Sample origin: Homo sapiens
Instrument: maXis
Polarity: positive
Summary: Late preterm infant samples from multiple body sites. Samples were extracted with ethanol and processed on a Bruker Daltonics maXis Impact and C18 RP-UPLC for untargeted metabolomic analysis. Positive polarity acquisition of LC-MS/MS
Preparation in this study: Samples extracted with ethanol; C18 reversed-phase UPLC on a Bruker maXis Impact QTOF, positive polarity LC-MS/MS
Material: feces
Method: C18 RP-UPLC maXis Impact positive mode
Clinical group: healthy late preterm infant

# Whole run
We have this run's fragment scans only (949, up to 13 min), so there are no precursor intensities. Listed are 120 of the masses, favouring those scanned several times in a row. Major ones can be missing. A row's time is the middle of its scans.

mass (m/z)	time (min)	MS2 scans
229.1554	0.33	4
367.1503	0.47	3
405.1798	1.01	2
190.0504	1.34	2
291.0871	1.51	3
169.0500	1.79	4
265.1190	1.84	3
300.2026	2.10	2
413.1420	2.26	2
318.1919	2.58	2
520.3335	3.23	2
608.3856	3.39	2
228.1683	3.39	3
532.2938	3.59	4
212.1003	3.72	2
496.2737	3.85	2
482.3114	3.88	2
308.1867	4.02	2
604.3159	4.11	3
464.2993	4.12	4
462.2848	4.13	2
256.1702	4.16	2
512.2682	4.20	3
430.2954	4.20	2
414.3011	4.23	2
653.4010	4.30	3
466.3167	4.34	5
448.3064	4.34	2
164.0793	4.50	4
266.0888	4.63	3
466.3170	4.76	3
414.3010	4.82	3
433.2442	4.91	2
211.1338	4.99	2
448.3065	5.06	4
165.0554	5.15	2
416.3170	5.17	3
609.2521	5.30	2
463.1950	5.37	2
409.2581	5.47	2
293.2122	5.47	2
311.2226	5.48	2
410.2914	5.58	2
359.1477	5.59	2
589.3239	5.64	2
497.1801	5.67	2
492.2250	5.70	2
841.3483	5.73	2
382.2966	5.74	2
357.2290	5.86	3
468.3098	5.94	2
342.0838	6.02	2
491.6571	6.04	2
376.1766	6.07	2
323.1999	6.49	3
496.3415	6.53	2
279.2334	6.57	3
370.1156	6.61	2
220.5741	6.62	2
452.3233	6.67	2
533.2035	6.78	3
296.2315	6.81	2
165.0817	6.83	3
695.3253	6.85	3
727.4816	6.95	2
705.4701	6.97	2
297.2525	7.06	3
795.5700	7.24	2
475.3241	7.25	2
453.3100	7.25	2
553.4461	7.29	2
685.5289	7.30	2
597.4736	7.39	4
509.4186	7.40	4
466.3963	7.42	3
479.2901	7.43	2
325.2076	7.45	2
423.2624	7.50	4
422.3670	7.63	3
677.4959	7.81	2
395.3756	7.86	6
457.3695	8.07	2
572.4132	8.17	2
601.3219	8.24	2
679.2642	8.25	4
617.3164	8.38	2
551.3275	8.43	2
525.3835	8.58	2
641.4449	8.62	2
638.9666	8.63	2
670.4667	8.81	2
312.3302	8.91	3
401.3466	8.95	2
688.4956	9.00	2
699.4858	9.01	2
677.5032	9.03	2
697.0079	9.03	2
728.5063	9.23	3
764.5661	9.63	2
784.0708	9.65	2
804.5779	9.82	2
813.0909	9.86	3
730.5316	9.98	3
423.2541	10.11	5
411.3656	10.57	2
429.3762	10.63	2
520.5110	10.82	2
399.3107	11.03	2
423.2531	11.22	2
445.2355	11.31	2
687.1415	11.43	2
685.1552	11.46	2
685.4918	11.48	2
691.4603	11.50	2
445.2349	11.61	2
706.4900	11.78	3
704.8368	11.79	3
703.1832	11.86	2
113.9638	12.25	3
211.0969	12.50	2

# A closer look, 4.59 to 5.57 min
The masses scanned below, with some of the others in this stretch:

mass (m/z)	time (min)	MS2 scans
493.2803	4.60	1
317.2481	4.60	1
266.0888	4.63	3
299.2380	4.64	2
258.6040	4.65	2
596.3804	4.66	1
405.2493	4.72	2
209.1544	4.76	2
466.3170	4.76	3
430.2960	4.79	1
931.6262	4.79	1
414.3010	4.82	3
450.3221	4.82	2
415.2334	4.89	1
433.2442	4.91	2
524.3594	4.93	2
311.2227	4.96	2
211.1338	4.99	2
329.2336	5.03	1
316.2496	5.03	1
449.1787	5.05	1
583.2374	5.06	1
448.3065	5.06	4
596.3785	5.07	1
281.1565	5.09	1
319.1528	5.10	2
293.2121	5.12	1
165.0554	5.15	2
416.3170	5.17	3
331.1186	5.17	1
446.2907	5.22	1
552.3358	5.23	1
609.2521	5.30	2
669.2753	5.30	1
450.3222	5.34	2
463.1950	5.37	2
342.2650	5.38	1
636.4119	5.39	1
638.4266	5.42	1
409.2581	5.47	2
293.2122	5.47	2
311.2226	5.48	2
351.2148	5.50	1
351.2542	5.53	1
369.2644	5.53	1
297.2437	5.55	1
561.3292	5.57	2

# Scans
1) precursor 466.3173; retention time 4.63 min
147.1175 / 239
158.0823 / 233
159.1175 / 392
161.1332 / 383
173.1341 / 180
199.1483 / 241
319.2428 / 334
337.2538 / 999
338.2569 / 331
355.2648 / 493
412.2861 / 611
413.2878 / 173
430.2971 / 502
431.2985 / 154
Putatively glycohyocholic acid (C26H43NO6, [M+H]+): CC(CCC(=O)NCC(=O)O)C1CCC2C3C(O)C(O)C4CC(O)CCC4(C)C3CCC12C Regioisomers cannot be ruled out by MS2.
Assigned peaks:
- m/z 147.1175 C11H15+
- m/z 158.0823 C7H12NO3+ (*C(C)CCC(=O)NCC(=O)O)
- m/z 159.1175 C12H15+
- m/z 161.1332 C12H17+
- m/z 173.1341 C13H17+
- m/z 199.1483 C15H19+
- m/z 319.2428 C24H31+
- m/z 337.2538 C24H33O+
- m/z 355.2648 C24H35O2+
- m/z 412.2861 C26H38NO3+ (3 H2O lost)
- m/z 430.2971 C26H40NO4+ (2 H2O lost)

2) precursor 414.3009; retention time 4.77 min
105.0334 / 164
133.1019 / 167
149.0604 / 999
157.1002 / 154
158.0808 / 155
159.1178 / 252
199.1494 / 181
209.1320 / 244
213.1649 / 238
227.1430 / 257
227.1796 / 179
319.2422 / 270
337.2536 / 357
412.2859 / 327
Ion formula C26H40NO3+; adduct and structure open. Possibly formed in the source. Estimated probability 1.00.
Assigned peaks:
- m/z 105.0334 C7H5O+
- m/z 133.1019 C10H13+
- m/z 149.0604 C9H9O2+
- m/z 158.0808 C7H12NO3+
- m/z 159.1178 C12H15+
- m/z 199.1494 C15H19+
- m/z 209.1320 C16H17+
- m/z 213.1649 C16H21+
- m/z 227.1430 C16H19O+
- m/z 227.1796 C17H23+
- m/z 319.2422 C24H31+
- m/z 337.2536 C24H33O+ (C2H7NO2 lost)

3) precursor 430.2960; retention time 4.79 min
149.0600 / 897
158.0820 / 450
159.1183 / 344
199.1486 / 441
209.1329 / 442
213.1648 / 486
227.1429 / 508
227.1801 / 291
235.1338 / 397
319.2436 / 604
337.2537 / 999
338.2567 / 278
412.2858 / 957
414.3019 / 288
Comes out with scan 1, and together they fit one molecule, C26H43NO6, as [M+H]+ there and [M+H-2H2O]+ here. So this ion is probably C26H40NO4+.
Assigned peaks:
- m/z 149.0600 C9H9O2+
- m/z 158.0820 C7H12NO3+
- m/z 159.1183 C12H15+
- m/z 199.1486 C15H19+
- m/z 209.1329 C16H17+
- m/z 213.1648 C16H21+
- m/z 227.1429 C16H19O+
- m/z 227.1801 C17H23+
- m/z 235.1338 C14H19O3+
- m/z 319.2436 C24H31+
- m/z 337.2537 C24H33O+ (C2H7NO3 lost)
- m/z 412.2858 C26H38NO3+ (H2O lost)

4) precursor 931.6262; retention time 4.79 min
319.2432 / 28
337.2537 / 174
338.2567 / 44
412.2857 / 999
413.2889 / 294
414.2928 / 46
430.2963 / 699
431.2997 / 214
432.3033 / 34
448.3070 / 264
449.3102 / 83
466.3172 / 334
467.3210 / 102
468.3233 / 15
Elutes with scan 1, and together they fit one molecule, C26H43NO6, as [M+H]+ there and [2M+H]+ here. That would make the ion C52H87N2O12+.
Assigned peaks:
- m/z 337.2537 C24H33O+
- m/z 412.2857 C26H38NO3+
- m/z 430.2963 C26H40NO4+
- m/z 448.3070 C26H42NO5+
- m/z 466.3172 C26H44NO6+

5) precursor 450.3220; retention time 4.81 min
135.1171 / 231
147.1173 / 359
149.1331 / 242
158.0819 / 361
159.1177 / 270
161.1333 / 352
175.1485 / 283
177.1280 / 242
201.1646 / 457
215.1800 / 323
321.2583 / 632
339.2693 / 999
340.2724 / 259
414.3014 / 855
Putatively Glycoursodeoxycholic acid (C26H43NO5, [M+H]+): CC(CCC(=O)NCC(=O)O)C1CCC2C3C(O)CC4CC(O)CCC4(C)C3CCC12C Could also be glycodeoxycholic acid (CC(CCC(=O)NCC(=O)O)C1CCC2C3CCC4CC(O)CCC4(C)C3CC(O)C12C).
Assigned peaks:
- m/z 135.1171 C10H15+
- m/z 147.1173 C11H15+
- m/z 149.1331 C11H17+
- m/z 158.0819 C7H12NO3+
- m/z 159.1177 C12H15+
- m/z 161.1333 C12H17+
- m/z 175.1485 C13H19+
- m/z 177.1280 C12H17O+
- m/z 201.1646 C15H21+
- m/z 215.1800 C16H23+
- m/z 321.2583 C24H33+
- m/z 339.2693 C24H35O+
- m/z 414.3014 C26H40NO3+ (2 H2O lost)

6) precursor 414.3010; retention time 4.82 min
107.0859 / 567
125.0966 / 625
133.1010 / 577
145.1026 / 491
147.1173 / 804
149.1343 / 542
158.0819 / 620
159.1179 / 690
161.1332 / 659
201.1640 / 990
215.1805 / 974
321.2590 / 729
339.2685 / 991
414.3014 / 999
Comes out with scan 5, and the two masses fit one molecule, C26H43NO5, as [M+H]+ there and [M+H-2H2O]+ here. That would make the ion C26H40NO3+.
Assigned peaks:
- m/z 107.0859 C8H11+
- m/z 125.0966 C8H13O+
- m/z 133.1010 C10H13+
- m/z 145.1026 C11H13+
- m/z 147.1173 C11H15+
- m/z 158.0819 C7H12NO3+
- m/z 159.1179 C12H15+
- m/z 161.1332 C12H17+
- m/z 201.1640 C15H21+
- m/z 215.1805 C16H23+
- m/z 321.2590 C24H33+ (C2H7NO3 lost)
- m/z 339.2685 C24H35O+ (C2H5NO2 lost)
- m/z 414.3014 C26H40NO3+ precursor

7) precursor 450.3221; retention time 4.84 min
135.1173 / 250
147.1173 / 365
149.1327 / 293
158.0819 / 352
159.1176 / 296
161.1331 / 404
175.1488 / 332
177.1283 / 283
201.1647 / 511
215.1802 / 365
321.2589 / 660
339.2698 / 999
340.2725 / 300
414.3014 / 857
[M+H]+ of Glycoursodeoxycholic acid (C26H43NO5); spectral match. CC(CCC(=O)NCC(=O)O)C1CCC2C3C(O)CC4CC(O)CCC4(C)C3CCC12C The spectrum does not separate it from glycodeoxycholic acid (CC(CCC(=O)NCC(=O)O)C1CCC2C3CCC4CC(O)CCC4(C)C3CC(O)C12C).
Assigned peaks:
- m/z 135.1173 C10H15+
- m/z 147.1173 C11H15+
- m/z 149.1327 C11H17+
- m/z 158.0819 C7H12NO3+
- m/z 159.1176 C12H15+
- m/z 161.1331 C12H17+
- m/z 175.1488 C13H19+
- m/z 177.1283 C12H17O+
- m/z 201.1647 C15H21+
- m/z 215.1802 C16H23+
- m/z 321.2589 C24H33+
- m/z 339.2698 C24H35O+
- m/z 414.3014 C26H40NO3+ (2 H2O lost)

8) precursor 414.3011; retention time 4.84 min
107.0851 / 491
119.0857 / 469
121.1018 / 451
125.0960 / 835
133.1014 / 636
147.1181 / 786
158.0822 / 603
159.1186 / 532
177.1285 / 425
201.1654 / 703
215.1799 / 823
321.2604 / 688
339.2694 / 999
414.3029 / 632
Elutes with scan 5, and together they fit one molecule, C26H43NO5, as [M+H]+ there and [M+H-2H2O]+ here. So this ion is probably C26H40NO3+.
Assigned peaks:
- m/z 107.0851 C8H11+
- m/z 119.0857 C9H11+
- m/z 121.1018 C9H13+
- m/z 125.0960 C8H13O+
- m/z 133.1014 C10H13+
- m/z 147.1181 C11H15+
- m/z 158.0822 C7H12NO3+
- m/z 177.1285 C12H17O+
- m/z 201.1654 C15H21+
- m/z 215.1799 C16H23+
- m/z 321.2604 C24H33+ (C2H7NO3 lost)
- m/z 339.2694 C24H35O+ (C2H5NO2 lost)
- m/z 414.3029 C26H40NO3+ precursor

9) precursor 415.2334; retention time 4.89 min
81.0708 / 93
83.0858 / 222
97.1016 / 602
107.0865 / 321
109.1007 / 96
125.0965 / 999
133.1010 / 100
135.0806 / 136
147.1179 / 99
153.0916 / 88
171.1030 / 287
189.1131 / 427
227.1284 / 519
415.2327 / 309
Ion formula C21H35O8+; adduct and structure open. Estimated probability 0.94.
Assigned peaks:
- m/z 81.0708 C6H9+
- m/z 83.0858 C6H11+
- m/z 97.1016 C7H13+
- m/z 107.0865 C8H11+
- m/z 109.1007 C8H13+
- m/z 125.0965 C8H13O+
- m/z 133.1010 C10H13+
- m/z 135.0806 C9H11O+
- m/z 147.1179 C11H15+
- m/z 153.0916 C9H13O2+
- m/z 171.1030 C9H15O3+
- m/z 189.1131 C9H17O4+
- m/z 227.1284 C12H19O4+
- m/z 415.2327 C21H35O8+ precursor

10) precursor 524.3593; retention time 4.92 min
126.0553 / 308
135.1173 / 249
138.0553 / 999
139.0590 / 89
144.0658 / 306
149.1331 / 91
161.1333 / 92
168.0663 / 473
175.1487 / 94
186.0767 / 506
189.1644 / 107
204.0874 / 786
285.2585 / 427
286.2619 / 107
Likely formula C29H49NO7 ([M+H]+, ion C29H50NO7+). Estimated probability 0.96.
Assigned peaks:
- m/z 126.0553 C6H8NO2+
- m/z 135.1173 C10H15+
- m/z 138.0553 C7H8NO2+
- m/z 144.0658 C6H10NO3+
- m/z 149.1331 C11H17+
- m/z 161.1333 C12H17+
- m/z 168.0663 C8H10NO3+
- m/z 175.1487 C13H19+
- m/z 186.0767 C8H12NO4+
- m/z 189.1644 C14H21+
- m/z 204.0874 C8H14NO5+
- m/z 285.2585 C21H33+
Chance of each structure for C29H49NO7 [M+H]+:
- CC(=O)NC1C(OC(C)C2CCC3C4CCC5CC(O)CCC5(C)C4CCC23C)OC(CO)C(O)C1O (in silico): 0.08
- CC(=O)NC1C(OC2CCC3(C)C(CCC4C3CCC3(C)C(C(C)O)CCC43)C2)OC(CO)C(O)C1O (in silico): 0.08
- something else: 0.84

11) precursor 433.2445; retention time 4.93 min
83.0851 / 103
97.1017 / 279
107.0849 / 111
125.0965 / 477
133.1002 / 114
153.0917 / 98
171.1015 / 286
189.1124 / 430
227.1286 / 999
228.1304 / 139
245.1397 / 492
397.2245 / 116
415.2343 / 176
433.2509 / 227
Reads as magnesium adduct ion (MgC18H39N3O5S+). Estimated probability 0.54.

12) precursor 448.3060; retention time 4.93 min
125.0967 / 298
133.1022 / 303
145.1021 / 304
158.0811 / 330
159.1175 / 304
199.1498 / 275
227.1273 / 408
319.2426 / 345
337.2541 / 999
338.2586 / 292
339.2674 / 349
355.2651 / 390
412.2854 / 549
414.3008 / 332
Tentatively glycocholic acid, CC(CCC(=O)NCC(=O)O)C1CCC2C3C(O)CC4CC(O)CCC4(C)C3CC(O)C12C or a related isomer (C26H43NO6, [M+H-H2O]+). Estimated probability 0.60.
Assigned peaks:
- m/z 125.0967 C8H13O+
- m/z 133.1022 C10H13+
- m/z 145.1021 C11H13+
- m/z 158.0811 C7H12NO3+
- m/z 159.1175 C12H15+
- m/z 199.1498 C15H19+
- m/z 227.1273 C12H19O4+
- m/z 319.2426 C24H31+
- m/z 337.2541 C24H33O+
- m/z 339.2674 C24H35O+
- m/z 355.2651 C24H35O2+ (C2H7NO3 lost)
- m/z 412.2854 C26H38NO3+ (2 H2O lost)

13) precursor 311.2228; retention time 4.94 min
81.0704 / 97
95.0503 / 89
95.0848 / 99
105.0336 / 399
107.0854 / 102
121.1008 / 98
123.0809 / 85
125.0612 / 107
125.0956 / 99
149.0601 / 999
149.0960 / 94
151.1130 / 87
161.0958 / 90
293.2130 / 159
Ion formula C18H31O4+; adduct and structure open. A better scan would help confirm this. Estimated probability 0.91.
Assigned peaks:
- m/z 81.0704 C6H9+
- m/z 95.0503 C6H7O+
- m/z 95.0848 C7H11+
- m/z 105.0336 C7H5O+
- m/z 107.0854 C8H11+
- m/z 121.1008 C9H13+
- m/z 123.0809 C8H11O+
- m/z 125.0956 C8H13O+
- m/z 149.0601 C9H9O2+
- m/z 149.0960 C10H13O+
- m/z 151.1130 C10H15O+
- m/z 161.0958 C11H13O+
- m/z 293.2130 C18H29O3+ (H2O lost)

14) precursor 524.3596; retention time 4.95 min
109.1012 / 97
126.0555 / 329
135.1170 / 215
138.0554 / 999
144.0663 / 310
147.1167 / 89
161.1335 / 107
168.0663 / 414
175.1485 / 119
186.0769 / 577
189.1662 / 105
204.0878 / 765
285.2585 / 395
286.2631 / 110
Likely formula C29H49NO7 ([M+H]+, ion C29H50NO7+). Estimated probability 0.96.
Assigned peaks:
- m/z 109.1012 C8H13+
- m/z 126.0555 C6H8NO2+
- m/z 135.1170 C10H15+
- m/z 138.0554 C7H8NO2+
- m/z 144.0663 C6H10NO3+
- m/z 147.1167 C11H15+
- m/z 161.1335 C12H17+
- m/z 168.0663 C8H10NO3+
- m/z 175.1485 C13H19+
- m/z 186.0769 C8H12NO4+
- m/z 204.0878 C8H14NO5+
- m/z 285.2585 C21H33+
Chance of each structure for C29H49NO7 [M+H]+:
- CC(=O)NC1C(OC(C)C2CCC3C4CCC5CC(O)CCC5(C)C4CCC23C)OC(CO)C(O)C1O (in silico): 0.08
- CC(=O)NC1C(OC2CCC3(C)C(CCC4C3CCC3(C)C(C(C)O)CCC43)C2)OC(CO)C(O)C1O (in silico): 0.08
- something else: 0.84

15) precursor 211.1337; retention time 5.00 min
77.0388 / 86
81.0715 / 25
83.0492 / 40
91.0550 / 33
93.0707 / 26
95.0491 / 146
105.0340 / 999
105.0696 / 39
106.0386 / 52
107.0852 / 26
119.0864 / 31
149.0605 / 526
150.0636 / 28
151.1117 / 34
Likely formula C12H18O3 ([M+H]+, ion C12H19O3+). Estimated probability 0.85.
Assigned peaks:
- m/z 77.0388 C6H5+
- m/z 95.0491 C6H7O+
- m/z 105.0340 C7H5O+
- m/z 149.0605 C9H9O2+

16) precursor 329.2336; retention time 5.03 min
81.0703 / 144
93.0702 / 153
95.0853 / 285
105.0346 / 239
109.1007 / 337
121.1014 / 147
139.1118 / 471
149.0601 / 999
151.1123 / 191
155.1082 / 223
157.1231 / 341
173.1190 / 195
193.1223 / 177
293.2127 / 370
A weak lead: FA 18:2;O3, C18H32O5, [M+H]+. Estimated probability 0.57.
Assigned peaks:
- m/z 81.0703 C6H9+
- m/z 93.0702 C7H9+
- m/z 95.0853 C7H11+
- m/z 105.0346 C7H5O+
- m/z 109.1007 C8H13+
- m/z 121.1014 C9H13+
- m/z 139.1118 C9H15O+
- m/z 149.0601 C9H9O2+
- m/z 151.1123 C10H15O+
- m/z 157.1231 C9H17O2+
- m/z 293.2127 C18H29O3+ (2 H2O lost)

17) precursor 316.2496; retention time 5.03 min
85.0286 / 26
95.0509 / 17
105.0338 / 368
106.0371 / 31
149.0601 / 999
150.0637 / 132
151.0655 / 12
Ion formula probably C17H34NO4+. Estimated probability 0.69.
Assigned peaks:
- m/z 105.0338 C7H5O+
- m/z 149.0601 C9H9O2+

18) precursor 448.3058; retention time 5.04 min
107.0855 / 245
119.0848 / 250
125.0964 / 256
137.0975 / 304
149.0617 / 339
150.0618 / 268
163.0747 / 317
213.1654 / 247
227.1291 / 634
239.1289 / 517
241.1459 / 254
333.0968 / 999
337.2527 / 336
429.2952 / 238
Ion formula probably C26H42NO5+. Estimated probability 0.63.
Assigned peaks:
- m/z 107.0855 C8H11+
- m/z 119.0848 C9H11+
- m/z 125.0964 C8H13O+
- m/z 213.1654 C16H21+
- m/z 227.1291 C12H19O4+
- m/z 239.1289 C13H19O4+
- m/z 241.1459 C16H19NO+•
- m/z 337.2527 C24H33O+

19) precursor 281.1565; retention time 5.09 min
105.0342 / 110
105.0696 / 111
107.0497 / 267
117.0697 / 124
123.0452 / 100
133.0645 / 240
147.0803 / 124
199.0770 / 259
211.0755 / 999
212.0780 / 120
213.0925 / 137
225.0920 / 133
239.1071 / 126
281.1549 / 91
Likely formula C19H20O2 ([M+H]+, ion C19H21O2+). Estimated probability 0.92.
Assigned peaks:
- m/z 105.0342 C7H5O+
- m/z 105.0696 C8H9+
- m/z 107.0497 C7H7O+
- m/z 117.0697 C9H9+
- m/z 123.0452 C7H7O2+
- m/z 133.0645 C9H9O+
- m/z 147.0803 C10H11O+
- m/z 199.0770 C13H11O2+ (C6H10 lost)
- m/z 211.0755 C14H11O2+ (C5H10 lost)
- m/z 213.0925 C14H13O2+ (C5H8 lost)
- m/z 225.0920 C15H13O2+ (C4H8 lost)
- m/z 239.1071 C16H15O2+ (C3H6 lost)
- m/z 281.1549 C19H21O2+ precursor
Chance of each structure:
- Oc1ccc2cc1Oc1ccc(cc1)CCCC=CCC2 as [M+H]+: 0.45
- Acerogenin B, Oc1ccc2cc1Oc1ccc(cc1)CCCCC(O)CC2 as [M+H-H2O]+: 0.03
- something else: 0.52

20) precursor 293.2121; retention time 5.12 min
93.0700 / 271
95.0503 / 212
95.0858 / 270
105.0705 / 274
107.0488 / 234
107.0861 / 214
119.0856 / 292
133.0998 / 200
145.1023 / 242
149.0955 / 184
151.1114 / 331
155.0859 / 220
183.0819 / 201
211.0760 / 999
Ion formula probably C18H29O3+. Estimated probability 0.76.
Assigned peaks:
- m/z 93.0700 C7H9+
- m/z 95.0503 C6H7O+
- m/z 95.0858 C7H11+
- m/z 105.0705 C8H9+
- m/z 107.0488 C7H7O+
- m/z 107.0861 C8H11+
- m/z 119.0856 C9H11+
- m/z 145.1023 C11H13+
- m/z 149.0955 C10H13O+
- m/z 151.1114 C10H15O+
- m/z 155.0859 C12H11+

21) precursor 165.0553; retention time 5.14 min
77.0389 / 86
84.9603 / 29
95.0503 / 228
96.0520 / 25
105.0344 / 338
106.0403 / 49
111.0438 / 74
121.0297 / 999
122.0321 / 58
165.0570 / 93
Ion formula C9H9O3+; adduct and structure open. Estimated probability 1.00.
Assigned peaks:
- m/z 77.0389 C6H5+ (C3H4O3 lost)
- m/z 95.0503 C6H7O+ (C3H2O2 lost)
- m/z 105.0344 C7H5O+ (C2H4O2 lost)
- m/z 111.0438 C6H7O2+ (C3H2O lost)
- m/z 121.0297 C7H5O2+ (C2H4O lost)

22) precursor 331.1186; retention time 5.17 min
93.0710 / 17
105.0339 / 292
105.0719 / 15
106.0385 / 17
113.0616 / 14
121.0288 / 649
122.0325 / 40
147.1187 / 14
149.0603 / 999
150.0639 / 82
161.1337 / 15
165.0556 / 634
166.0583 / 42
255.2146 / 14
Likely formula C18H18O6 ([M+H]+, ion C18H19O6+). Estimated probability 1.00.
Assigned peaks:
- m/z 105.0339 C7H5O+
- m/z 121.0288 C7H5O2+
- m/z 149.0603 C9H9O2+
- m/z 165.0556 C9H9O3+
Chance of each structure for C18H18O6 [M+H]+:
- O=C(OCCOCCOC(=O)c1ccc(O)cc1)c1ccccc1 (in silico): 0.17
- O=C(OCCOCCOC(=O)c1ccccc1O)c1ccccc1 (in silico): 0.06
- something else: 0.77

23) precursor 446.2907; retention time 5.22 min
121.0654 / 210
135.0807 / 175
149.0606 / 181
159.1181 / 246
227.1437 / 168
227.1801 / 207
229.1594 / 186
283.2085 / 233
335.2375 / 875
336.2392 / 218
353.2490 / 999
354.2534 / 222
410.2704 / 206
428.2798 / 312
Ion formula C26H40NO5+; adduct and structure open. Estimated probability 0.99. Likely class: Steroids and steroid derivatives.
Assigned peaks:
- m/z 121.0654 C8H9O+
- m/z 135.0807 C9H11O+
- m/z 149.0606 C9H9O2+
- m/z 159.1181 C12H15+
- m/z 227.1437 C16H19O+
- m/z 227.1801 C17H23+
- m/z 229.1594 C16H21O+
- m/z 335.2375 C24H31O+
- m/z 353.2490 C24H33O2+ (C2H7NO3 lost)
- m/z 410.2704 C26H36NO3+ (2 H2O lost)
- m/z 428.2798 C26H38NO4+ (H2O lost)

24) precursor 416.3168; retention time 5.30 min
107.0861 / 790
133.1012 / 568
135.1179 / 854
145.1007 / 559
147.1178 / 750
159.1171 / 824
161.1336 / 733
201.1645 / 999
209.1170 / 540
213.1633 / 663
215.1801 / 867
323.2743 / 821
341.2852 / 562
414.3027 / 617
Likely Glycolithocholic acid, CC(CCC(=O)NCC(=O)O)C1CCC2C3CCC4CC(O)CCC4(C)C3CCC12C or a close isomer (C26H43NO4, [M+H-H2O]+). Estimated probability 0.86.
Assigned peaks:
- m/z 107.0861 C8H11+
- m/z 133.1012 C10H13+
- m/z 135.1179 C10H15+
- m/z 145.1007 C11H13+
- m/z 147.1178 C11H15+
- m/z 159.1171 C12H15+
- m/z 161.1336 C12H17+
- m/z 201.1645 C15H21+
- m/z 209.1170 C12H17O3+
- m/z 213.1633 C16H21+
- m/z 215.1801 C16H23+
- m/z 323.2743 C24H35+ (C2H7NO3 lost)
- m/z 341.2852 C24H37O+ (C2H5NO2 lost)
Chance of each structure:
- Glycolithocholic acid, CC(CCC(=O)NCC(=O)O)C1CCC2C3CCC4CC(O)CCC4(C)C3CCC12C as [M+H-H2O]+: 0.30
- CC(CCC(=O)NCC(=O)O)C1CCC2C3CCC4CC=CCC4(C)C3CCC12C as [M+H]+ (in silico): 0.03
- something else: 0.67

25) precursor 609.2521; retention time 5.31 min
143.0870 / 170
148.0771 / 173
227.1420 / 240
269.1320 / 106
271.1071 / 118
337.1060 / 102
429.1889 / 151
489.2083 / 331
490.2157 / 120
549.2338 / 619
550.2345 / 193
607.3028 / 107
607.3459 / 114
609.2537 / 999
Likely formula C28H42O13 ([M+Na]+, ion C28H42NaO13+). A better scan would help confirm this. Estimated probability 0.90.
Assigned peaks:
- m/z 227.1420 C14H20NaO+
- m/z 429.1889 C22H30NaO7+
- m/z 489.2083 C24H34NaO9+
- m/z 490.2157 C24H35NaO9+•
- m/z 609.2537 C28H42NaO13+ precursor

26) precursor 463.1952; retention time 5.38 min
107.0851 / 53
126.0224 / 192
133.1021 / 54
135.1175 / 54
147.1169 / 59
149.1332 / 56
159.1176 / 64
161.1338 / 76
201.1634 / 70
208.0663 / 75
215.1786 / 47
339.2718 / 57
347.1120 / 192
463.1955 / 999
Ion formula probably C22H32NaO9+. A better scan would help confirm this. Estimated probability 0.79.
Assigned peaks:
- m/z 107.0851 C8H11+
- m/z 133.1021 C10H13+
- m/z 135.1175 C10H15+
- m/z 147.1169 C11H15+
- m/z 149.1332 C11H17+
- m/z 159.1176 C12H15+
- m/z 161.1338 C12H17+
- m/z 201.1634 C15H21+
- m/z 347.1120 C16H20NaO7+
- m/z 463.1955 C22H32NaO9+ precursor

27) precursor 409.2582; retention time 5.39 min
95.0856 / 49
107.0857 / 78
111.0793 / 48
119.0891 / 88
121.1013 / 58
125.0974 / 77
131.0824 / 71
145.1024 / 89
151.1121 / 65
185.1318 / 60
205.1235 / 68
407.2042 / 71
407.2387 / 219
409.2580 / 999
Ion formula probably C23H37O6+. Estimated probability 0.78.
Assigned peaks:
- m/z 95.0856 C7H11+
- m/z 107.0857 C8H11+
- m/z 121.1013 C9H13+
- m/z 125.0974 C8H13O+
- m/z 145.1024 C11H13+
- m/z 151.1121 C10H15O+
- m/z 185.1318 C14H17+
- m/z 205.1235 C13H17O2+
- m/z 409.2580 C23H37O6+ precursor

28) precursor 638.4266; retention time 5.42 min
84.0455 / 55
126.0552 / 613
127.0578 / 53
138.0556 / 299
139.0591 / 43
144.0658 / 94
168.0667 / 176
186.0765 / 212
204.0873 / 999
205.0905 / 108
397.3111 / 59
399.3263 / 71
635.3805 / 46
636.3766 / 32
Likely formula C35H59NO9 ([M+H]+, ion C35H60NO9+). Estimated probability 0.84.
Assigned peaks:
- m/z 84.0455 C4H6NO+
- m/z 126.0552 C6H8NO2+
- m/z 138.0556 C7H8NO2+
- m/z 144.0658 C6H10NO3+
- m/z 168.0667 C8H10NO3+
- m/z 186.0765 C8H12NO4+
- m/z 204.0873 C8H14NO5+
- m/z 397.3111 C27H41O2+
- m/z 399.3263 C27H43O2+
Chance of each structure for C35H59NO9 [M+H]+:
- CC(=O)NC1C(OC2CC3CC(O)CCC3(C)C3CCC4(C)C(C(C)CCCC(C)C(=O)O)CCC4C23)OC(CO)C(O)C1O (in silico): 0.09
- CC(=O)NC1C(OC2CCC3(C)C(C2)CC(O)C2C3CCC3(C)C(C(C)CCCC(C)C(=O)O)CCC23)OC(CO)C(O)C1O (in silico): 0.03
- something else: 0.88

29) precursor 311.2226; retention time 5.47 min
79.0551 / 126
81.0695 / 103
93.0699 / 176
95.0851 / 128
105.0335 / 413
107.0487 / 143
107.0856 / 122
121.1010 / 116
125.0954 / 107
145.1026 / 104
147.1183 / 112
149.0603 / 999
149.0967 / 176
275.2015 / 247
Ion formula C18H31O4+; adduct and structure open. A better scan would help confirm this. Estimated probability 0.97.
Assigned peaks:
- m/z 79.0551 C6H7+
- m/z 81.0695 C6H9+
- m/z 93.0699 C7H9+
- m/z 95.0851 C7H11+
- m/z 105.0335 C7H5O+
- m/z 107.0487 C7H7O+
- m/z 107.0856 C8H11+
- m/z 121.1010 C9H13+
- m/z 125.0954 C8H13O+
- m/z 145.1026 C11H13+
- m/z 147.1183 C11H15+
- m/z 149.0603 C9H9O2+
- m/z 149.0967 C10H13O+
- m/z 275.2015 C18H27O2+ (2 H2O lost)

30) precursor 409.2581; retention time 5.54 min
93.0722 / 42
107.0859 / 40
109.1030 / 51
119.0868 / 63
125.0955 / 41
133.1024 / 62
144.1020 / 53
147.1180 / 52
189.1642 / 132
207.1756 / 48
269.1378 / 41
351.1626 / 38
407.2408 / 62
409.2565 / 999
Ion formula probably C23H37O6+. A better scan would help confirm this. Estimated probability 0.73.
Assigned peaks:
- m/z 107.0859 C8H11+
- m/z 119.0868 C9H11+
- m/z 125.0955 C8H13O+
- m/z 133.1024 C10H13+
- m/z 147.1180 C11H15+
- m/z 189.1642 C14H21+
- m/z 207.1756 C14H23O+
- m/z 269.1378 C14H21O5+
- m/z 409.2565 C23H37O6+ precursor

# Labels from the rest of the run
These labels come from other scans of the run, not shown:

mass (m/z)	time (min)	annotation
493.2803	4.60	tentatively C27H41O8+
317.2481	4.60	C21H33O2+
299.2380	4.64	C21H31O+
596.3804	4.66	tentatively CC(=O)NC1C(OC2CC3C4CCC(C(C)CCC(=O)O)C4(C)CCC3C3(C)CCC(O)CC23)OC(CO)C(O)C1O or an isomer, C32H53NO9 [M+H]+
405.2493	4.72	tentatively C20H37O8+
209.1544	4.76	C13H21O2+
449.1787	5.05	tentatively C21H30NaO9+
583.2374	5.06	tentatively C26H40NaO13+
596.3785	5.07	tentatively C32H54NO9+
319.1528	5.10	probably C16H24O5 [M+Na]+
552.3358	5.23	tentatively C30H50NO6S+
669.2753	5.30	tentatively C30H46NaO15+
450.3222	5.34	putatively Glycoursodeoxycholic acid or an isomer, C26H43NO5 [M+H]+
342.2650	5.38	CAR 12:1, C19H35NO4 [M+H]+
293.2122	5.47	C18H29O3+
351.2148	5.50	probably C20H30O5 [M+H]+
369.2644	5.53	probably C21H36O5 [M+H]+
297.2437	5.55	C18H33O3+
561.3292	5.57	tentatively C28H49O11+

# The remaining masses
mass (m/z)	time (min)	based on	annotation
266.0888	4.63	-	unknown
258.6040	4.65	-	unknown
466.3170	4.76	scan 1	putatively glycohyocholic acid, C26H43NO6 [M+H]+
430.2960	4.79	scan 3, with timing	probably [M+H-2H2O]+ of the molecule that gives 466.3170 (putatively glycohyocholic acid)
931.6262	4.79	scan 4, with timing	probably [2M+H]+ of the molecule that gives 466.3170 (putatively glycohyocholic acid)
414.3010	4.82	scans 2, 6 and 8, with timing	probably [M+H-2H2O]+ of the molecule that gives 450.3221 (putatively Glycoursodeoxycholic acid or an isomer)
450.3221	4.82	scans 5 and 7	putatively Glycoursodeoxycholic acid or an isomer, C26H43NO5 [M+H]+
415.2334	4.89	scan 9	C21H35O8+
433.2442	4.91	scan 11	probably a magnesium adduct ion
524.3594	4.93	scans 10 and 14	probably C29H49NO7 [M+H]+
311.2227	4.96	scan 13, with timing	probably [M+H-H2O]+ of the molecule that gives 329.2336 (tentatively FA 18:2;O3)
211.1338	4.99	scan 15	probably C12H18O3 [M+H]+
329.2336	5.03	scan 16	tentatively FA 18:2;O3, C18H32O5 [M+H]+
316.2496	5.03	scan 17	tentatively C17H34NO4+
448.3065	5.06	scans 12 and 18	tentatively glycocholic acid or an isomer, C26H43NO6 [M+H-H2O]+
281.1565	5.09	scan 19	probably C19H20O2 [M+H]+
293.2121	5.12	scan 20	tentatively C18H29O3+
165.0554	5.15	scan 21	C9H9O3+
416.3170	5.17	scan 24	likely Glycolithocholic acid or an isomer, C26H43NO4 [M+H-H2O]+
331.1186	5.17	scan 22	probably C18H18O6 [M+H]+
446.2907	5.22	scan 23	C26H40NO5+
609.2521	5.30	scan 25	probably C28H42O13 [M+Na]+
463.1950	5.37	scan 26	tentatively C22H32NaO9+
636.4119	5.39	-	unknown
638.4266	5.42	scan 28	probably C35H59NO9 [M+H]+
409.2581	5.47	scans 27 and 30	tentatively C23H37O6+
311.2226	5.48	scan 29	probably C18H31O4+
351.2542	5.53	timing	probably [M+H-H2O]+ of the molecule that gives 369.2644 (C21H36O5)

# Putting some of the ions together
- At 4.76 min, 3 masses probably come from one molecule, putatively glycohyocholic acid (C26H43NO6): 466.3170 [M+H]+, 430.2960 [M+H-2H2O]+ and 931.6262 [2M+H]+.
- At 4.82 min, 2 masses probably come from one molecule, putatively Glycoursodeoxycholic acid or an isomer (C26H43NO5): 450.3221 [M+H]+ and 414.3010 [M+H-2H2O]+.
- At 5.03 min, 2 masses probably come from one molecule, tentatively FA 18:2;O3 (C18H32O5): 329.2336 [M+H]+ and 311.2227 [M+H-H2O]+.
- At 5.53 min, 2 masses probably come from one molecule, C21H36O5: 369.2644 [M+H]+ and 351.2542 [M+H-H2O]+.